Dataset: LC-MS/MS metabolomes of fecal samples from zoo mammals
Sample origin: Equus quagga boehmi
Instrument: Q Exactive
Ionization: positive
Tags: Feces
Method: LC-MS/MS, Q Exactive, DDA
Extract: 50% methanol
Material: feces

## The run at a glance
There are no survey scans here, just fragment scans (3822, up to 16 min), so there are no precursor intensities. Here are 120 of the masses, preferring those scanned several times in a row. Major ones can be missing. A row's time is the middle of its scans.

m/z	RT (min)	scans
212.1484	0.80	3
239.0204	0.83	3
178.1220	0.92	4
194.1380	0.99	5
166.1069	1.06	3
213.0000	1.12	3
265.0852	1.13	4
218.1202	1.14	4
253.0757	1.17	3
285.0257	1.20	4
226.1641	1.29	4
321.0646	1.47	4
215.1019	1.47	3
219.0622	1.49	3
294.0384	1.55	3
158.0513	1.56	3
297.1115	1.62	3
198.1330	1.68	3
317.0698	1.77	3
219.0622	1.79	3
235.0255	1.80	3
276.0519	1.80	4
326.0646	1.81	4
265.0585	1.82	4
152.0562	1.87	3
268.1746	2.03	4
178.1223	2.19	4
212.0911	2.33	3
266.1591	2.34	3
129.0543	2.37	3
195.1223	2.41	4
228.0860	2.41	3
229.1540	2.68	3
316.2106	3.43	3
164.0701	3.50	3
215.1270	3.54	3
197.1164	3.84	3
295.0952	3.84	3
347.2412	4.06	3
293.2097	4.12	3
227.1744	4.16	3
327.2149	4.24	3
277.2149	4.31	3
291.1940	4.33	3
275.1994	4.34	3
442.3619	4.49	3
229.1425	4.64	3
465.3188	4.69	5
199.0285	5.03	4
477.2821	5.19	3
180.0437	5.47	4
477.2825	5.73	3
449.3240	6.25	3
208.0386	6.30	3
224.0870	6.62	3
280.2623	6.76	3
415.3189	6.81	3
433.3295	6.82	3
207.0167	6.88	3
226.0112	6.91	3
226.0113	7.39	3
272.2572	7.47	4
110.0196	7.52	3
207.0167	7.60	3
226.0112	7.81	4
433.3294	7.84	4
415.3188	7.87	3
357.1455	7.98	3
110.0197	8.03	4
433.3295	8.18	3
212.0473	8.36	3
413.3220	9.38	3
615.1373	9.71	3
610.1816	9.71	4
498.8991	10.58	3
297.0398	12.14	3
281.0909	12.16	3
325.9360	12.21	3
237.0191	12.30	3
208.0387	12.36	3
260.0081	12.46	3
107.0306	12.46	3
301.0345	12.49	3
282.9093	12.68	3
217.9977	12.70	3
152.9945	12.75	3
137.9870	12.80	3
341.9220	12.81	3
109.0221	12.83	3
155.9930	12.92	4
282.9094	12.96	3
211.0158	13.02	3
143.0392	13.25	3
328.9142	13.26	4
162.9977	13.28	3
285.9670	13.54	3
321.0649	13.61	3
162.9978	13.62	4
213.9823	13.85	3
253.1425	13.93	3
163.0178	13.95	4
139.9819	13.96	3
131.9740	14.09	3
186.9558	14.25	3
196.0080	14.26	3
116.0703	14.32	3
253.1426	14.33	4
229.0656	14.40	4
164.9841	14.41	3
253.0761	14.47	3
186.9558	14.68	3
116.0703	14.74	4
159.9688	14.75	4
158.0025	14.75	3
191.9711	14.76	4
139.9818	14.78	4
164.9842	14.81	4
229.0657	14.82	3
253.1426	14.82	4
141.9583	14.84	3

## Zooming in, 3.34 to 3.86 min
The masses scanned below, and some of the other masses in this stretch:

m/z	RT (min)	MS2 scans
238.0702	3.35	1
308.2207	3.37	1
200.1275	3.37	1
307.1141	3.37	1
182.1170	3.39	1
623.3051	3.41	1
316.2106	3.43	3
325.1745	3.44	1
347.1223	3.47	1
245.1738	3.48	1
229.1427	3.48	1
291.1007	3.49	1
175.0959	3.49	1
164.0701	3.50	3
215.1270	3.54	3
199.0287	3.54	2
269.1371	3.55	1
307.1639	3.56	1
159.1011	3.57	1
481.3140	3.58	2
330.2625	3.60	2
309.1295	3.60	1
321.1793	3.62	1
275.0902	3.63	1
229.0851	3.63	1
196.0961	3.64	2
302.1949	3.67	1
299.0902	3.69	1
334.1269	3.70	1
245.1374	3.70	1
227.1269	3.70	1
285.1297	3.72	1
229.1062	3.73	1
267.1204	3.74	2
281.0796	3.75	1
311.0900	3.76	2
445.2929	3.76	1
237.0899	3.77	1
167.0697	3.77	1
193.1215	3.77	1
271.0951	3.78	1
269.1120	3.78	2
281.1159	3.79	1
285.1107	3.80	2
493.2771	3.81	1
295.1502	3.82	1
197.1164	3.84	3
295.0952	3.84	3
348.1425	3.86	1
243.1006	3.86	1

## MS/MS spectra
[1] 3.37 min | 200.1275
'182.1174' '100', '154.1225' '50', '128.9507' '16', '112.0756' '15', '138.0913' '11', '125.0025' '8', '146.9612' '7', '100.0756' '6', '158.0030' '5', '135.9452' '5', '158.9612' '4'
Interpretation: Likely formula C10H17NO3 ([M+H]+, ion C10H18NO3+). Estimated probability 0.95.
Ranked candidates for C10H17NO3 [M+H]+: 5-(2-oxopiperidin-1-yl)pentanoic acid, O=C(O)CCCCN1CCCCC1=O 0.48; other 0.52
Peak assignments: 100.0756 C5H10NO+ (loss of C5H8O2); 112.0756 C6H10NO+ (loss of C4H8O2); 138.0913 C8H12NO+ (loss of C2H6O2); 154.1225 C9H16NO+ (loss of CH2O2); 182.1174 C10H16NO2+ (loss of H2O)

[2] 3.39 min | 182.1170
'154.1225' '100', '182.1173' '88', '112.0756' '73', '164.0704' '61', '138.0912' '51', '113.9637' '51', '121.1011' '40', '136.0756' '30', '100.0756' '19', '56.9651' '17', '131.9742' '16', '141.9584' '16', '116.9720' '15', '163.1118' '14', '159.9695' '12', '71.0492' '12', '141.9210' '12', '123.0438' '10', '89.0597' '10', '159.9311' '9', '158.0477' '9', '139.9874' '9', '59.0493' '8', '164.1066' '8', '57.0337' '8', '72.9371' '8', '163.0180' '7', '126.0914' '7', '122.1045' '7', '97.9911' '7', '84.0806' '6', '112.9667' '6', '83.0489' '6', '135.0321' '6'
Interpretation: Ion formula C10H16NO2+; adduct and structure open. Estimated probability 0.98.
Peak assignments: 57.0337 C3H5O+ (loss of C7H11NO); 59.0493 C3H7O+ (loss of C7H9NO); 71.0492 C4H7O+ (loss of C6H9NO); 83.0489 C5H7O+ (loss of C5H9NO); 84.0806 C5H10N+ (loss of C5H6O2); 100.0756 C5H10NO+ (loss of C5H6O); 112.0756 C6H10NO+ (loss of C4H6O); 121.1011 C9H13+ (loss of CH3NO2); 123.0438 C7H7O2+ (loss of C3H9N); 126.0914 C7H12NO+ (loss of C3H4O); 136.0756 C8H10NO+ (loss of C2H6O); 138.0912 C8H12NO+ (loss of C2H4O); 154.1225 C9H16NO+ (loss of CO); 164.1066 C10H14NO+ (loss of H2O); 182.1173 C10H16NO2+ (precursor)

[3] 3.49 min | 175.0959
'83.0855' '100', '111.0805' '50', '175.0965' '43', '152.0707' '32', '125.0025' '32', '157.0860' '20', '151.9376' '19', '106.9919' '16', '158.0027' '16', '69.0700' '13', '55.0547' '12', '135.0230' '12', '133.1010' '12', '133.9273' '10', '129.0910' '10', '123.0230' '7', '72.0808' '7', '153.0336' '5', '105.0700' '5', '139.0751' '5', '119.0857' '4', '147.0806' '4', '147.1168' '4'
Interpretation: Likely formula C8H14O4 ([M+H]+, ion C8H15O4+). Estimated probability 0.98.
Ranked candidates for C8H14O4 [M+H]+: Suberic acid, O=C(O)CCCCCCC(=O)O 0.28; other 0.72
Peak assignments: 55.0547 C4H7+ (loss of C4H8O4); 69.0700 C5H9+ (loss of C3H6O4); 83.0855 C6H11+ (loss of C2H4O4); 111.0805 C7H11O+ (loss of CH2O2 + H2O); 129.0910 C7H13O2+ (loss of CH2O2); 139.0751 C8H11O2+ (loss of 2 H2O); 157.0860 C8H13O3+ (loss of H2O); 175.0965 C8H15O4+ (precursor)

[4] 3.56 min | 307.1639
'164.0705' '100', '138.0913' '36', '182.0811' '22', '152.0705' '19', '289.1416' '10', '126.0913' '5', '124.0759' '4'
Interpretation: Ion formula C16H23N2O4+; adduct and structure open. Estimated probability 0.99.
Peak assignments: 124.0759 C7H10NO+ (loss of C9H13NO3); 126.0913 C7H12NO+ (loss of C9H11NO3); 138.0913 C8H12NO+ (loss of C8H11NO3); 152.0705 C8H10NO2+ (loss of C8H13NO2); 164.0705 C9H10NO2+ (loss of C7H13NO2); 182.0811 C9H12NO3+ (loss of C7H11NO)

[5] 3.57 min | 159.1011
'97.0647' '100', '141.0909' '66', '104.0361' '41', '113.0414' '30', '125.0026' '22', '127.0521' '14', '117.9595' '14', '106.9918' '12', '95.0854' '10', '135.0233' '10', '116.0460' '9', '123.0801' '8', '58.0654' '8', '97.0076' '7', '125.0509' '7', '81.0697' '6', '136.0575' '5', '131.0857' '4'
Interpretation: Likely formula C8H14O3 ([M+H]+, ion C8H15O3+). Estimated probability 0.93.
Peak assignments: 81.0697 C6H9+ (loss of C2H6O3); 95.0854 C7H11+ (loss of CH2O2 + H2O); 97.0647 C6H9O+ (loss of C2H6O2); 123.0801 C8H11O+ (loss of 2 H2O); 141.0909 C8H13O2+ (loss of H2O)

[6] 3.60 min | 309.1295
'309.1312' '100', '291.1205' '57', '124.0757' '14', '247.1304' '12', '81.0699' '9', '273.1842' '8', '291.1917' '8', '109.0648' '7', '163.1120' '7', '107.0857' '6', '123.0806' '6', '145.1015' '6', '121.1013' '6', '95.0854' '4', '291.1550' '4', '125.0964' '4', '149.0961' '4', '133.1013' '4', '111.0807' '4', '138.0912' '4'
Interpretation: Likely formula C14H22O6 ([M+Na]+, ion C14H22NaO6+). Estimated probability 0.97.
Peak assignments: 81.0699 C6H9+; 95.0854 C7H11+; 107.0857 C8H11+; 109.0648 C7H9O+; 111.0807 C7H11O+ (loss of C7H11NaO5); 121.1013 C9H13+ (loss of C5H9NaO6); 123.0806 C8H11O+ (loss of C6H11NaO5); 125.0964 C8H13O+ (loss of C6H9NaO5); 133.1013 C10H13+ (loss of C4H9NaO6); 145.1015 C11H13+; 149.0961 C10H13O+ (loss of C4H9NaO5); 163.1120 C11H15O+ (loss of C3H7NaO5); 247.1304 C13H20NaO3+ (loss of CH2O3); 291.1205 C14H20NaO5+ (loss of H2O); 309.1312 C14H22NaO6+ (precursor)

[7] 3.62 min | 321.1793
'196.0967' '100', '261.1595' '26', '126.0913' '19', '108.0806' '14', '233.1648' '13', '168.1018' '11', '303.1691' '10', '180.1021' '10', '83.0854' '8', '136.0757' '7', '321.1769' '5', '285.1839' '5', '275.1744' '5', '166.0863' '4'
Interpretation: Ion formula probably C17H25N2O4+. Estimated probability 0.81.
Peak assignments: 83.0854 C6H11+; 108.0806 C7H10N+; 126.0913 C7H12NO+ (loss of C10H13NO3); 136.0757 C8H10NO+ (loss of C9H15NO3); 166.0863 C9H12NO2+ (loss of C8H13NO2); 168.1018 C9H14NO2+ (loss of C8H11NO2); 180.1021 C10H14NO2+ (loss of C7H11NO2); 196.0967 C10H14NO3+ (loss of C7H11NO); 233.1648 C14H21N2O+ (loss of C3H4O3); 261.1595 C15H21N2O2+ (loss of C2H4O2); 275.1744 C16H23N2O2+ (loss of CH2O2); 321.1769 C17H25N2O4+ (precursor)

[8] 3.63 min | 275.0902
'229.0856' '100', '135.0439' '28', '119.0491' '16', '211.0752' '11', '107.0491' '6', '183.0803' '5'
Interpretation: Likely formula C15H14O5 ([M+H]+, ion C15H15O5+). Estimated probability 0.97. Likely class: Stilbenes.
Peak assignments: 107.0491 C7H7O+ (loss of C8H8O4); 119.0491 C8H7O+ (loss of C7H8O4); 135.0439 C8H7O2+ (loss of C7H8O3); 183.0803 C13H11O+ (loss of C2H4O4); 211.0752 C14H11O2+ (loss of CH2O2 + H2O); 229.0856 C14H13O3+ (loss of CH2O2)

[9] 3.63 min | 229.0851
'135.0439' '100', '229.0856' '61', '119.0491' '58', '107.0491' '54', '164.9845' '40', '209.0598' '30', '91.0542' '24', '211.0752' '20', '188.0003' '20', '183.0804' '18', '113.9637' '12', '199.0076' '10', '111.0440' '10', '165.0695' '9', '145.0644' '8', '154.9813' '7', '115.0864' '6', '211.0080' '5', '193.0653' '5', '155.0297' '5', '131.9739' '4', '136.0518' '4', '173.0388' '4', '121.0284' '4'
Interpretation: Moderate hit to Resveratrol, Oc1ccc(C=Cc2cc(O)cc(O)c2)cc1; C14H12O3 as [M+H]+. The formula is firmer than the structure. (Phenylpropanoids and polyketides > Stilbenes).
Peak assignments: 91.0542 C7H7+ (loss of C7H6O3); 107.0491 C7H7O+ (loss of C7H6O2); 111.0440 C6H7O2+ (loss of C8H6O); 119.0491 C8H7O+ (loss of C6H6O2); 121.0284 C7H5O2+ (loss of C7H8O); 135.0439 C8H7O2+ (loss of C6H6O); 145.0644 C10H9O+ (loss of C4H4O2); 165.0695 C13H9+ (loss of CH2O2 + H2O); 183.0804 C13H11O+ (loss of CH2O2); 193.0653 C14H9O+ (loss of 2 H2O); 211.0752 C14H11O2+ (loss of H2O); 229.0856 C14H13O3+ (precursor)

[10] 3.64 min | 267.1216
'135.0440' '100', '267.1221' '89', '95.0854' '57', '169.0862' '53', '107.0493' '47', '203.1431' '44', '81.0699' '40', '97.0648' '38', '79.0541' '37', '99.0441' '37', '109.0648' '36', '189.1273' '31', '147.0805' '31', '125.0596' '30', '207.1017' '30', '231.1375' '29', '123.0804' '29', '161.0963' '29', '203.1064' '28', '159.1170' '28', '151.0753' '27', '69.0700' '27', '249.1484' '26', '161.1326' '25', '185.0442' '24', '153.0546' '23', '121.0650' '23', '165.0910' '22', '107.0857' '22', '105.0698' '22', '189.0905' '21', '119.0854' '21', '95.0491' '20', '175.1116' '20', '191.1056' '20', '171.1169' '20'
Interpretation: Ion formula C14H19O5+; adduct and structure open. Estimated probability 1.00.
Peak assignments: 69.0700 C5H9+ (loss of C9H10O5); 79.0541 C6H7+ (loss of C8H12O5); 81.0699 C6H9+ (loss of C8H10O5); 95.0491 C6H7O+ (loss of C8H12O4); 95.0854 C7H11+ (loss of C7H8O5); 97.0648 C6H9O+ (loss of C8H10O4); 99.0441 C5H7O2+ (loss of C9H12O3); 105.0698 C8H9+ (loss of C6H10O5); 107.0493 C7H7O+ (loss of C7H12O4); 107.0857 C8H11+ (loss of C6H8O5); 109.0648 C7H9O+ (loss of C7H10O4); 119.0854 C9H11+ (loss of C5H8O5); 121.0650 C8H9O+ (loss of C6H10O4); 123.0804 C8H11O+ (loss of C6H8O4); 125.0596 C7H9O2+ (loss of C7H10O3); 135.0440 C8H7O2+ (loss of C6H12O3); 147.0805 C10H11O+ (loss of C4H8O4); 151.0753 C9H11O2+ (loss of C5H8O3); 153.0546 C8H9O3+ (loss of C6H10O2); 159.1170 C12H15+ (loss of C2H4O5); 161.0963 C11H13O+ (loss of C3H6O4); 161.1326 C12H17+ (loss of C2H2O5); 165.0910 C10H13O2+ (loss of C4H6O3); 169.0862 C9H13O3+ (loss of C5H6O2); 171.1169 C13H15+ (loss of CH4O5); 175.1116 C12H15O+ (loss of C2H4O4); 185.0442 C8H9O5+ (loss of C6H10); 189.0905 C12H13O2+ (loss of C2H6O3); 189.1273 C13H17O+ (loss of CH2O4); 191.1056 C12H15O2+ (loss of C2H4O3); 203.1064 C13H15O2+ (loss of CH2O2 + H2O); 207.1017 C12H15O3+ (loss of C2H4O2); 267.1221 C14H19O5+ (precursor)

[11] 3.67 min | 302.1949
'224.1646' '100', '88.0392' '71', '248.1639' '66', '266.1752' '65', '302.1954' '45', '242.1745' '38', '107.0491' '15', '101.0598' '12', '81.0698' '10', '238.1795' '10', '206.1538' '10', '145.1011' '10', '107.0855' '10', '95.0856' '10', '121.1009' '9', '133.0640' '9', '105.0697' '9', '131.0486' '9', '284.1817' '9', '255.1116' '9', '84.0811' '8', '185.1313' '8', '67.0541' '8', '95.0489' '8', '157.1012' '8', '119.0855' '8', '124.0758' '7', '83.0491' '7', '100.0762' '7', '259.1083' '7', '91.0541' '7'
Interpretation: Likely formula C15H27NO5 ([M+H]+, ion C15H28NO5+). Estimated probability 0.91.
Peak assignments: 67.0541 C5H7+; 81.0698 C6H9+; 83.0491 C5H7O+; 84.0811 C5H10N+; 88.0392 C3H6NO2+; 91.0541 C7H7+; 95.0489 C6H7O+; 95.0856 C7H11+; 100.0762 C5H10NO+; 101.0598 C5H9O2+; 105.0697 C8H9+; 107.0491 C7H7O+; 107.0855 C8H11+ (loss of C7H17NO5); 119.0855 C9H11+; 121.1009 C9H13+ (loss of C6H15NO5); 124.0758 C7H10NO+ (loss of C8H18O4); 131.0486 C9H7O+; 133.0640 C9H9O+; 145.1011 C11H13+; 157.1012 C12H13+; 206.1538 C13H20NO+; 224.1646 C13H22NO2+ (loss of C2H6O3); 238.1795 C14H24NO2+ (loss of CH2O2 + H2O); 242.1745 C13H24NO3+ (loss of C2H4O2); 248.1639 C15H22NO2+ (loss of 3 H2O); 266.1752 C15H24NO3+ (loss of 2 H2O); 302.1954 C15H28NO5+ (precursor)

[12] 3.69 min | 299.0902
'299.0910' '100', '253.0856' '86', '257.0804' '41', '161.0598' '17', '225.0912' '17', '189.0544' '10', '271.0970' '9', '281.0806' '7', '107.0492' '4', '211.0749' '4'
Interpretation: Ion formula C17H15O5+; adduct and structure open. Estimated probability 1.00.
Peak assignments: 107.0492 C7H7O+ (loss of C10H8O4); 161.0598 C10H9O2+ (loss of C7H6O3); 189.0544 C11H9O3+ (loss of C6H6O2); 211.0749 C14H11O2+ (loss of C3H4O3); 225.0912 C15H13O2+ (loss of C2H2O3); 253.0856 C16H13O3+ (loss of CH2O2); 257.0804 C15H13O4+ (loss of C2H2O); 271.0970 C16H15O4+ (loss of CO); 281.0806 C17H13O4+ (loss of H2O); 299.0910 C17H15O5+ (precursor)

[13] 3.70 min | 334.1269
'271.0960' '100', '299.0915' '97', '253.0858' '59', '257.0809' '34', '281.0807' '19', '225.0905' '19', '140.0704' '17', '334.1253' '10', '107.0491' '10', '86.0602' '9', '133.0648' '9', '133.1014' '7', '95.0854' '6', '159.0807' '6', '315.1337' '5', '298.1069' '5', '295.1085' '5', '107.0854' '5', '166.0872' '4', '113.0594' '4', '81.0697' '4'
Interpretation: Likely formula C17H16O6 ([M+NH4]+, ion C17H20NO6+). Estimated probability 0.95.
Ranked candidates for C17H16O6 [M+NH4]+: O=C(O)Cc1cc(Cc2ccc(O)c(CC(=O)O)c2)ccc1O 0.20; O=C(O)CCc1ccc(O)c(-c2cc(CC(=O)O)ccc2O)c1 (in silico) 0.04; other 0.76
Peak assignments: 81.0697 C6H9+; 95.0854 C7H11+; 107.0491 C7H7O+; 107.0854 C8H11+; 113.0594 C6H9O2+; 133.0648 C9H9O+; 133.1014 C10H13+; 159.0807 C11H11O+ (loss of C6H9NO5); 166.0872 C9H12NO2+ (loss of C8H8O4); 225.0905 C15H13O2+ (loss of C2H7NO4); 253.0858 C16H13O3+; 257.0809 C15H13O4+ (loss of C2H7NO2); 271.0960 C16H15O4+ (loss of CH5NO2); 281.0807 C17H13O4+ (loss of 2 H2O + NH3); 298.1069 C17H16NO4+ (loss of 2 H2O); 299.0915 C17H15O5+ (loss of H2O + NH3); 334.1253 C17H20NO6+ (precursor)

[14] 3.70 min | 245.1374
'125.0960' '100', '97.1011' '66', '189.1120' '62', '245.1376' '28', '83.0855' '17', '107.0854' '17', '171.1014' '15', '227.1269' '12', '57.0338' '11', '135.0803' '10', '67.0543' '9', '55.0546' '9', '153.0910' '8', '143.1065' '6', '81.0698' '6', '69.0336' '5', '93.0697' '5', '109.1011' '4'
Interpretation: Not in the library, but it fragments like Diethyl 2-methyl-3-oxosuccinate (CCOC(=O)C(=O)C(C)C(=O)OCC) offset by +42.0470 = +C3H6. So [M+H]+ of C12H20O5. The formula is firmer than the structure.
Peak assignments: 55.0546 C4H7+ (loss of C8H14O5); 57.0338 C3H5O+ (loss of C9H16O4); 67.0543 C5H7+ (loss of C7H14O5); 69.0336 C4H5O+ (loss of C8H16O4); 81.0698 C6H9+ (loss of C6H12O5); 83.0855 C6H11+ (loss of C6H10O5); 93.0697 C7H9+ (loss of C5H12O5); 97.1011 C7H13+ (loss of C5H8O5); 107.0854 C8H11+ (loss of C4H10O5); 109.1011 C8H13+ (loss of C4H8O5); 125.0960 C8H13O+ (loss of C4H8O4); 135.0803 C9H11O+; 153.0910 C9H13O2+ (loss of C3H8O3); 171.1014 C9H15O3+ (loss of C3H6O2); 189.1120 C9H17O4+ (loss of C3H4O); 245.1376 C12H21O5+ (precursor)

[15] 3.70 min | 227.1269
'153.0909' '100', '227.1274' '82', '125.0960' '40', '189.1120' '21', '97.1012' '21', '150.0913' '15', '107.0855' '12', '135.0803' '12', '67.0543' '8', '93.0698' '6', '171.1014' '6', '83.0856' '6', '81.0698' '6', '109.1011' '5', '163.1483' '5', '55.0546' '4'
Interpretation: Comes out with scan 14, and together they fit one molecule, C12H20O5, as [M+H]+ there and [M+H-H2O]+ here. The ion is then C12H19O4+.
Peak assignments: 55.0546 C4H7+ (loss of C8H12O4); 67.0543 C5H7+ (loss of C7H12O4); 81.0698 C6H9+ (loss of C6H10O4); 83.0856 C6H11+ (loss of C6H8O4); 93.0698 C7H9+ (loss of C5H10O4); 97.1012 C7H13+ (loss of C5H6O4); 107.0855 C8H11+ (loss of C4H8O4); 109.1011 C8H13+ (loss of C4H6O4); 125.0960 C8H13O+ (loss of C4H6O3); 135.0803 C9H11O+ (loss of C3H8O3); 153.0909 C9H13O2+ (loss of C3H6O2); 171.1014 C9H15O3+ (loss of C3H4O); 189.1120 C9H17O4+ (loss of C3H2); 227.1274 C12H19O4+ (precursor)

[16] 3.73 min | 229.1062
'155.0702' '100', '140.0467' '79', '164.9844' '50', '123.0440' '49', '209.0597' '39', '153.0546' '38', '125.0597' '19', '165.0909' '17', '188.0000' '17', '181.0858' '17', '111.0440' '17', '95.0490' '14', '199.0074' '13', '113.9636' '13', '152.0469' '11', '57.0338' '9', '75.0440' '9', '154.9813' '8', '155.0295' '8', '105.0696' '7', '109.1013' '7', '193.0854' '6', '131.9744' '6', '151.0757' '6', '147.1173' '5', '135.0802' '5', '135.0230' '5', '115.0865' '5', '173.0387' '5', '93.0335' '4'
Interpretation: Likely formula C11H16O5 ([M+H]+, ion C11H17O5+). Estimated probability 0.99.
Ranked candidates for C11H16O5 [M+H]+: 3-(2,6-dimethoxyphenoxy)propane-1,2-diol, COc1cccc(OC)c1OCC(O)CO 0.48; 3-(2,3-dimethoxyphenoxy)propane-1,2-diol, COc1cccc(OCC(O)CO)c1OC 0.05; other 0.47
Peak assignments: 57.0338 C3H5O+ (loss of C8H12O4); 75.0440 C3H7O2+ (loss of C8H10O3); 93.0335 C6H5O+ (loss of C5H12O4); 95.0490 C6H7O+ (loss of C5H10O4); 105.0696 C8H9+ (loss of C3H8O5); 109.1013 C8H13+ (loss of C3H4O5); 111.0440 C6H7O2+ (loss of C5H10O3); 123.0440 C7H7O2+ (loss of C4H10O3); 125.0597 C7H9O2+ (loss of C4H8O3); 135.0802 C9H11O+ (loss of C2H6O4); 140.0467 C7H8O3+•; 151.0757 C9H11O2+ (loss of C2H6O3); 152.0469 C8H8O3+•; 153.0546 C8H9O3+ (loss of C3H8O2); 155.0702 C8H11O3+ (loss of C3H6O2); 165.0909 C10H13O2+ (loss of CH2O2 + H2O); 181.0858 C10H13O3+ (loss of CH4O2); 193.0854 C11H13O3+ (loss of 2 H2O)

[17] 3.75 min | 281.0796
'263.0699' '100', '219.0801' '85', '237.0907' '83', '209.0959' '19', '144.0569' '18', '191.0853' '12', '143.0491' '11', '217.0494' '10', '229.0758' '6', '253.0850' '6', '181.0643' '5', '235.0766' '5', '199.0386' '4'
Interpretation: Ion formula C17H13O4+; adduct and structure open. Estimated probability 1.00.
Peak assignments: 143.0491 C10H7O+ (loss of C7H6O3); 144.0569 C10H8O+•; 181.0643 C13H9O+ (loss of C4H4O3); 191.0853 C15H11+ (loss of C2H2O4); 199.0386 C12H7O3+ (loss of C5H6O); 209.0959 C15H13O+ (loss of C2O3); 217.0494 C12H9O4+ (loss of C5H4); 219.0801 C16H11O+ (loss of CH2O3); 237.0907 C16H13O2+ (loss of CO2); 253.0850 C16H13O3+ (loss of CO); 263.0699 C17H11O3+ (loss of H2O)

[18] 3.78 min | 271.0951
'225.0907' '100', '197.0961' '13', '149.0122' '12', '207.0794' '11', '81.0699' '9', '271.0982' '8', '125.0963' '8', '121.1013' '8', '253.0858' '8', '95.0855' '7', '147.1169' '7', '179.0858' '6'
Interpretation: Ion formula C16H15O4+; adduct and structure open. Estimated probability 0.98.
Peak assignments: 81.0699 C6H9+ (loss of C10H6O4); 179.0858 C14H11+ (loss of C2H4O4); 197.0961 C14H13O+ (loss of C2H2O3); 207.0794 C15H11O+ (loss of CH2O2 + H2O); 225.0907 C15H13O2+ (loss of CH2O2); 253.0858 C16H13O3+ (loss of H2O); 271.0982 C16H15O4+ (precursor)

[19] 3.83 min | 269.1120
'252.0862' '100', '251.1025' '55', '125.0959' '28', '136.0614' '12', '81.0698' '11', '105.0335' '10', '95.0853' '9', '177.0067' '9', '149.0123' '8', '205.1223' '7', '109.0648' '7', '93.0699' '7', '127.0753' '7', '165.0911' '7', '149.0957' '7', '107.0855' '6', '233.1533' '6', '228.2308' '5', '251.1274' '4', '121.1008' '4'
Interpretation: Ion formula C12H17N2O5+; adduct and structure open. Estimated probability 0.98.
Peak assignments: 81.0698 C6H9+ (loss of C6H8N2O5); 93.0699 C7H9+ (loss of C5H8N2O5); 95.0853 C7H11+ (loss of C5H6N2O5); 105.0335 C7H5O+ (loss of C5H12N2O4); 107.0855 C8H11+ (loss of C4H6N2O5); 109.0648 C7H9O+ (loss of C5H8N2O4); 121.1008 C9H13+ (loss of C3H4N2O5); 125.0959 C8H13O+ (loss of C4H4N2O4); 127.0753 C7H11O2+ (loss of C5H6N2O3); 136.0614 C4H10NO4+ (loss of C8H7NO); 149.0957 C10H13O+ (loss of C2H4N2O4); 165.0911 C10H13O2+ (loss of C2H4N2O3); 251.1025 C12H15N2O4+ (loss of H2O); 252.0862 C12H14NO5+ (loss of NH3)

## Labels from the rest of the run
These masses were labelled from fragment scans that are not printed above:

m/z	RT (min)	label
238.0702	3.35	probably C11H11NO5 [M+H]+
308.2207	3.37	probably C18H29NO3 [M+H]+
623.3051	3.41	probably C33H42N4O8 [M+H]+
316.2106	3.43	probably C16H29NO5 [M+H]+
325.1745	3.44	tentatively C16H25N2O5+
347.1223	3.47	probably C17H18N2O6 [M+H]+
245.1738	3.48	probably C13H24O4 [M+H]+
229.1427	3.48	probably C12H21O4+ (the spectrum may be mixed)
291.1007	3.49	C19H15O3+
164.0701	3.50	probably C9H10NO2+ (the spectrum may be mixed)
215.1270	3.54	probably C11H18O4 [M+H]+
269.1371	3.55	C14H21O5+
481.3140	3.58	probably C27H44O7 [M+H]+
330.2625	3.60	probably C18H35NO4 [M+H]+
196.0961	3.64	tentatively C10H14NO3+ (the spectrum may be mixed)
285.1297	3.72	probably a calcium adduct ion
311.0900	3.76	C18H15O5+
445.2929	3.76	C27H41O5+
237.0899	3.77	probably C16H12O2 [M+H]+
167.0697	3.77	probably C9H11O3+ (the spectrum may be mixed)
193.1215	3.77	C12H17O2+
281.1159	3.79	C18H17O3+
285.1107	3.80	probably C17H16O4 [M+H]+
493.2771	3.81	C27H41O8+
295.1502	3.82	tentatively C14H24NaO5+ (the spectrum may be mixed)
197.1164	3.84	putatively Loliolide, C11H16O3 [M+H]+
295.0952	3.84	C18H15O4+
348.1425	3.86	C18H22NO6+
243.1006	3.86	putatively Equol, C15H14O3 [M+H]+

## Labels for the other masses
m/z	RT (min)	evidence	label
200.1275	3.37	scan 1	probably C10H17NO3 [M+H]+
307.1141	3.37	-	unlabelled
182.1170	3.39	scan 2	C10H16NO2+
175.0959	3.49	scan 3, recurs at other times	probably C8H14O4 [M+H]+ (perhaps background, or a peak's tail)
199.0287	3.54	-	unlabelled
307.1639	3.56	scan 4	C16H23N2O4+
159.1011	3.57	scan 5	probably C8H14O3 [M+H]+
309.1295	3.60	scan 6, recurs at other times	probably C14H22O6 [M+Na]+ (perhaps background, or a peak's tail)
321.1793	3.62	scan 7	tentatively C17H25N2O4+
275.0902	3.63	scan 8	probably C15H14O5 [M+H]+
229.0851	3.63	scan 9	tentatively Resveratrol or an isomer, C14H12O3 [M+H]+
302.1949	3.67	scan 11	probably C15H27NO5 [M+H]+
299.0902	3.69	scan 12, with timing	probably [M+H-H2O]+ of the molecule that gives 334.1269 (C17H16O6)
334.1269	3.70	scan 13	probably C17H16O6 [M+NH4]+
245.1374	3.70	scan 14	probably C12H20O5 [M+H]+
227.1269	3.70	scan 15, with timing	probably [M+H-H2O]+ of the molecule that gives 245.1374 (C12H20O5)
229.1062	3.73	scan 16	probably C11H16O5 [M+H]+
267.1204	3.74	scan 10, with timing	C14H19O5+, though it may just be [M+Na]+ of the molecule that gives 245.1374 (C12H20O5)
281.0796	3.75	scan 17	C17H13O4+
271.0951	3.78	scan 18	C16H15O4+
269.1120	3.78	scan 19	C12H17N2O5+

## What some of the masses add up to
- At 3.70 min, 2 masses probably come from one molecule, C17H16O6: 334.1269 [M+NH4]+ and 299.0902 [M+H-H2O]+.
- At 3.70 min, 2 masses probably come from one molecule, C12H20O5: 245.1374 [M+H]+ and 227.1269 [M+H-H2O]+.